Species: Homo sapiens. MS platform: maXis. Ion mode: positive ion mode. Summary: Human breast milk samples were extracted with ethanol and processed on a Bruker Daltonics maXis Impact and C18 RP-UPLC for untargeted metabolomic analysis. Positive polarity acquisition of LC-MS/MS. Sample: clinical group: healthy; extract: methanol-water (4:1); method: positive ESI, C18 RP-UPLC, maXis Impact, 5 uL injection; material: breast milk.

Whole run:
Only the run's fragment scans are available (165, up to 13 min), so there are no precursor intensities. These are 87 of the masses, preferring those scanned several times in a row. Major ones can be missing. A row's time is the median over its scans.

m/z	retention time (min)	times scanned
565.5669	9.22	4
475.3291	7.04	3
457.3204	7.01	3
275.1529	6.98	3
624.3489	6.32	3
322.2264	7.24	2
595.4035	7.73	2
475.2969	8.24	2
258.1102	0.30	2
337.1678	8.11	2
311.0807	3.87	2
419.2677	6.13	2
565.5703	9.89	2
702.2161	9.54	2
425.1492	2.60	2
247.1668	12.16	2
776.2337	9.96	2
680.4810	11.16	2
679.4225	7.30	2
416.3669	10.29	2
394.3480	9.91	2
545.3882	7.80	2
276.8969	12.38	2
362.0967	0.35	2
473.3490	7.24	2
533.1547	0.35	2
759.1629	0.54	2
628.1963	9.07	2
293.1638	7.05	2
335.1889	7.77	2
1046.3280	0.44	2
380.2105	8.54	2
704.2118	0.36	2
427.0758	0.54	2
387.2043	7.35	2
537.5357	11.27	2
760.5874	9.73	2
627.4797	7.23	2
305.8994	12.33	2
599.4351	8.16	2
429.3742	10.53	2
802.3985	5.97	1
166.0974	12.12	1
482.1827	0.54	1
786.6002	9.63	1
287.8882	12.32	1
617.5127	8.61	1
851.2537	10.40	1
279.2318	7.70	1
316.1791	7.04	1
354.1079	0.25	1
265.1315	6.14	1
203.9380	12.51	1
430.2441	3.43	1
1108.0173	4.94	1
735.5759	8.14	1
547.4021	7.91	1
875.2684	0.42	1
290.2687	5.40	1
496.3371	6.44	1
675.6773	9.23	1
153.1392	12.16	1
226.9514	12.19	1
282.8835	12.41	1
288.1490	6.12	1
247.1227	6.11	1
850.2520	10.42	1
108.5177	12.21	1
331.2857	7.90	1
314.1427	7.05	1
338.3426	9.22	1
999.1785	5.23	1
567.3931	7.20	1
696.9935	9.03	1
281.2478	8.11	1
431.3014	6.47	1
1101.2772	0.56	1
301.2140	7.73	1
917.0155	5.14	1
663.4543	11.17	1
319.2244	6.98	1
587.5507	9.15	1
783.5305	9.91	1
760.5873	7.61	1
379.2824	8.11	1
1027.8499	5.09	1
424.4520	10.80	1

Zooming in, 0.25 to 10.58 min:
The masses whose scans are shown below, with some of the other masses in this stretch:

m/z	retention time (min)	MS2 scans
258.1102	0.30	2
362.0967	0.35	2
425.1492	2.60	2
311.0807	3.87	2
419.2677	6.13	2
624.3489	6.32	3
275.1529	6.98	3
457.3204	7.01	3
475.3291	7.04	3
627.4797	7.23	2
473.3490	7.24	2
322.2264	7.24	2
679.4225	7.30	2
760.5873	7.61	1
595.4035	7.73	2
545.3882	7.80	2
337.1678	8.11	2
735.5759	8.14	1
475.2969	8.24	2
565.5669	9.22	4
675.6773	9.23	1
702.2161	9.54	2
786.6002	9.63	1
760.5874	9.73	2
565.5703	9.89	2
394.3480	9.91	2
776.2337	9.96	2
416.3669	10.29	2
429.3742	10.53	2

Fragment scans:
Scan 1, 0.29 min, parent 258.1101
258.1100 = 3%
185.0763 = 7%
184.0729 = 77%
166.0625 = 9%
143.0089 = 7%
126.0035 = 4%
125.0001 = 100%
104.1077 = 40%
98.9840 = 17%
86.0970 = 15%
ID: [M+H]+, C8H20NO6P, P(=O)([O-])(OCC[N+](C)(C)C)OCC(O)CO, Glycero-3-phosphocholine [level 2]. (Glycerophospholipids).
Assigned peaks:
m/z 258.1100 C8H21NO6P+ precursor
m/z 184.0729 C5H15NO4P+ phosphocholine head group
m/z 166.0625 C5H13NO3P+ (piece *P(=O)([O-])OCC[N+](C)(C)C)
m/z 125.0001 C2H6O4P+
m/z 104.1077 C5H14NO+ choline
m/z 98.9840 H4O4P+
m/z 86.0970 C5H12N+

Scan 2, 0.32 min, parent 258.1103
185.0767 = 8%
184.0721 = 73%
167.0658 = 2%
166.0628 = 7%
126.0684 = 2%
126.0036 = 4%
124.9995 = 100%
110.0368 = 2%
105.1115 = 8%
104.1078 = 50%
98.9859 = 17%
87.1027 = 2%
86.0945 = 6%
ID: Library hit: Glycero-3-phosphocholine; C8H20NO6P; [M+H]+; C[N+](C)(C)CCOP(=O)([O-])OCC(O)CO. Compound class: Glycerophospholipids.
Assigned peaks:
m/z 166.0628 C5H13NO3P+ (piece *P(=O)([O-])OCC[N+](C)(C)C)
m/z 124.9995 C2H6O4P+
m/z 104.1078 C5H14NO+ choline

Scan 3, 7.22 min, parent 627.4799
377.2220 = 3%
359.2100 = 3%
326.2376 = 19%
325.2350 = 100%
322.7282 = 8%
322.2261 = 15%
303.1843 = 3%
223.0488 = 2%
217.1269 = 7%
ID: Composition C34H68NaO8+; not identified further. (p = 0.99). Class: Glycerolipids.
Assigned peaks:
m/z 325.2350 C17H34NaO4+

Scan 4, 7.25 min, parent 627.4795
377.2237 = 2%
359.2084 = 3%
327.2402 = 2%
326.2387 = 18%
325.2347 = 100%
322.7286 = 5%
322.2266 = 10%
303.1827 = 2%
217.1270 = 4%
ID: Composition C34H68NaO8+; not identified further. (p = 0.99). Class: Glycerolipids.
Assigned peaks:
m/z 325.2347 C17H34NaO4+

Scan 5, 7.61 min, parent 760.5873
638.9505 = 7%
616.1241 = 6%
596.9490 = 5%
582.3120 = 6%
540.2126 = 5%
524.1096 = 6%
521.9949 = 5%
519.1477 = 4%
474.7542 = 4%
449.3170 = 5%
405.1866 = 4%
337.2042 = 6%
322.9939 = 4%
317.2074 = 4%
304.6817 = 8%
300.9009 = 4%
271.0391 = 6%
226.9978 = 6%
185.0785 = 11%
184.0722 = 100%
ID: Lipid: PC 34:1 (C42H82NO8P, [M+H]+).

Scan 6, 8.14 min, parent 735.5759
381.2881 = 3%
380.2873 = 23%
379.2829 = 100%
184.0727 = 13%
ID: Composition C42H80NaO8+; not identified further. (p = 0.95) Class: Glycerolipids.

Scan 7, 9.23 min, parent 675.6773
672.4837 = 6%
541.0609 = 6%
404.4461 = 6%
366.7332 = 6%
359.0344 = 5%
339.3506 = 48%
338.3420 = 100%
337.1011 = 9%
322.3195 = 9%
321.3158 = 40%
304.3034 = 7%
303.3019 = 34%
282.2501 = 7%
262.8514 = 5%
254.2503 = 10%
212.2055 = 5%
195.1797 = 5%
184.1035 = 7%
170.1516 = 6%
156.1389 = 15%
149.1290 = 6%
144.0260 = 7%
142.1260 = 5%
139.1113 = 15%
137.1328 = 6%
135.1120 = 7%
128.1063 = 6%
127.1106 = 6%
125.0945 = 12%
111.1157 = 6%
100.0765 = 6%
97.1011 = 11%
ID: Composition C44H87N2O2+; not identified further. (p = 0.97).
Assigned peaks:
m/z 338.3420 C22H44NO+
m/z 321.3158 C22H41O+
m/z 303.3019 C17H39N2O2+
m/z 156.1389 C9H18NO+
m/z 149.1290 C6H17N2O2+
m/z 139.1113 C9H15O+
m/z 137.1328 C10H17+
m/z 135.1120 C5H15N2O2+
m/z 128.1063 C7H14NO+
m/z 100.0765 C5H10NO+
m/z 97.1011 C7H13+

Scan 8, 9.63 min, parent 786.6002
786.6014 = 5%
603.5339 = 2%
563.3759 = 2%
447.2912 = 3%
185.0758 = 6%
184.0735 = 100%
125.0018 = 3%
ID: phosphatidylcholine; PC 36:2; C44H84NO8P; [M+H]+.
Assigned peaks:
m/z 786.6014 C44H85NO8P+ precursor
m/z 184.0735 C5H15NO4P+

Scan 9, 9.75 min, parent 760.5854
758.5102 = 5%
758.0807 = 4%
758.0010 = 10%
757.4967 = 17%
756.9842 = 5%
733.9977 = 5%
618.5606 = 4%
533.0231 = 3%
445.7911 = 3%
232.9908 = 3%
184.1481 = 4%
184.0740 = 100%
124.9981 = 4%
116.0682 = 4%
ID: Level 3: PC 34:1 | C42H82NO8P | [M+H]+.
Assigned peaks:
m/z 184.0740 C5H15NO4P+

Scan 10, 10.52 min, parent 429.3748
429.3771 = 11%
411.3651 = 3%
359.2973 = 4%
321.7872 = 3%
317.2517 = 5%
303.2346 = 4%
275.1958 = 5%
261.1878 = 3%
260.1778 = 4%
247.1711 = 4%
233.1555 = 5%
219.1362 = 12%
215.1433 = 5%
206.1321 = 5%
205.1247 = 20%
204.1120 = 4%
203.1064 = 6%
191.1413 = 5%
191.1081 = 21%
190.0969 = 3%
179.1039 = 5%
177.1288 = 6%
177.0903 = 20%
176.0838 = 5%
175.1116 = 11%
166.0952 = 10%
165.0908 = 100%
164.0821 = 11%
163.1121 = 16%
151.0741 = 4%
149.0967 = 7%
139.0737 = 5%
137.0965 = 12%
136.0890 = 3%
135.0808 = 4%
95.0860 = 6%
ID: Composition C29H49O2+; not identified further. (p = 0.99). Class: Prenol lipids.
Assigned peaks:
m/z 429.3771 C29H49O2+ precursor
m/z 215.1433 C15H19O+
m/z 203.1064 C13H15O2+
m/z 177.0903 C11H13O2+
m/z 175.1116 C12H15O+
m/z 165.0908 C10H13O2+
m/z 163.1121 C11H15O+
m/z 149.0967 C10H13O+
m/z 137.0965 C9H13O+
m/z 135.0808 C9H11O+
m/z 95.0860 C7H11+
Ranked candidates:
Cc1c(C)c2c(c(C)c1O)C=CC(C)(CCCC(C)CCCC(C)CCCC(C)C)O2 as [M+H]+ (0.12)
Tocopherylquinone, CC1=C(C)C(=O)C(CCC(C)(O)CCCC(C)CCCC(C)CCCC(C)C)=C(C)C1=O as [M+H-H2O]+ (0.09)
Cc1c(C)c2c(c(C)c1O)CCC(C)(CCCC(C)CCCC(C)CCCC(C)(C)O)O2 as [M+H-H2O]+ (0.04)
13-hydroxy-alpha-tocopherol, Cc1c(C)c2c(c(C)c1O)CCC(C)(CCCC(C)CCCC(C)CCCC(C)CO)O2 as [M+H-H2O]+ (0.03)
not listed (0.72)

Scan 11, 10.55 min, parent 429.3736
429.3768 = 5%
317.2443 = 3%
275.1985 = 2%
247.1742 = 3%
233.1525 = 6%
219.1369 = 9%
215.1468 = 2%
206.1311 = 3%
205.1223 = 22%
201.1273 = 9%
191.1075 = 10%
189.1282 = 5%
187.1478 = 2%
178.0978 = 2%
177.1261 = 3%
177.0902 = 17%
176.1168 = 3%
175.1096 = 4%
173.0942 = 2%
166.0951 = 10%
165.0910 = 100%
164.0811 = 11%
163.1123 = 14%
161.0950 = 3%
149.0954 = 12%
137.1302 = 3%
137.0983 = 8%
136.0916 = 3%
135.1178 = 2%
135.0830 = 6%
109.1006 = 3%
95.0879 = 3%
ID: Composition C29H49O2+; not identified further. (p = 0.99). Class: Prenol lipids.
Assigned peaks:
m/z 429.3768 C29H49O2+ precursor
m/z 233.1525 C15H21O2+
m/z 219.1369 C14H19O2+
m/z 205.1223 C13H17O2+
m/z 201.1273 C14H17O+
m/z 191.1075 C12H15O2+
m/z 189.1282 C13H17O+
m/z 177.0902 C11H13O2+
m/z 165.0910 C10H13O2+
m/z 163.1123 C11H15O+
m/z 149.0954 C10H13O+
Ranked candidates:
Cc1c(C)c2c(c(C)c1O)C=CC(C)(CCCC(C)CCCC(C)CCCC(C)C)O2 as [M+H]+ (0.12)
Tocopherylquinone, CC1=C(C)C(=O)C(CCC(C)(O)CCCC(C)CCCC(C)CCCC(C)C)=C(C)C1=O as [M+H-H2O]+ (0.09)
Cc1c(C)c2c(c(C)c1O)CCC(C)(CCCC(C)CCCC(C)CCCC(C)(C)O)O2 as [M+H-H2O]+ (0.04)
13-hydroxy-alpha-tocopherol, Cc1c(C)c2c(c(C)c1O)CCC(C)(CCCC(C)CCCC(C)CCCC(C)CO)O2 as [M+H-H2O]+ (0.03)
not listed (0.72)

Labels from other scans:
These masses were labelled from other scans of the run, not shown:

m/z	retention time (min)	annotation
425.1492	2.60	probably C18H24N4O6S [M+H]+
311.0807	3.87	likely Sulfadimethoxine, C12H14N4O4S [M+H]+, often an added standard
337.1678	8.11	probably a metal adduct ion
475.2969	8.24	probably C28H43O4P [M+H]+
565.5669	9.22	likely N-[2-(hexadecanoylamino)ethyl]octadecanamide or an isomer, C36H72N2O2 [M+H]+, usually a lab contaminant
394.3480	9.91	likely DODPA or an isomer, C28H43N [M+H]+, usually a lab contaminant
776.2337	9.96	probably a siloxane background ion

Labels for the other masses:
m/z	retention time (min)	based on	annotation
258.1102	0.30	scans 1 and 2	putatively Glycero-3-phosphocholine, C8H20NO6P [M+H]+
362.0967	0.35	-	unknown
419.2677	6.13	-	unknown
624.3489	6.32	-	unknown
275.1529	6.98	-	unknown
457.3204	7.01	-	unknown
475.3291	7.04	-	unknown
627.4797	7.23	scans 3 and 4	C34H68NaO8+
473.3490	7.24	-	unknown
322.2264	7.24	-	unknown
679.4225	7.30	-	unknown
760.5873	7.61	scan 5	PC 34:1, C42H82NO8P [M+H]+
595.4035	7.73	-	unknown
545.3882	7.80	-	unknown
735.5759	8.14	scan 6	C42H80NaO8+
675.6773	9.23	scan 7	C44H87N2O2+
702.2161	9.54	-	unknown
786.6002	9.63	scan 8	PC 36:2, C44H84NO8P [M+H]+
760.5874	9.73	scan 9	PC 34:1, C42H82NO8P [M+H]+
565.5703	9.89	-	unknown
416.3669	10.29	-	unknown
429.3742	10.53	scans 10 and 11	C29H49O2+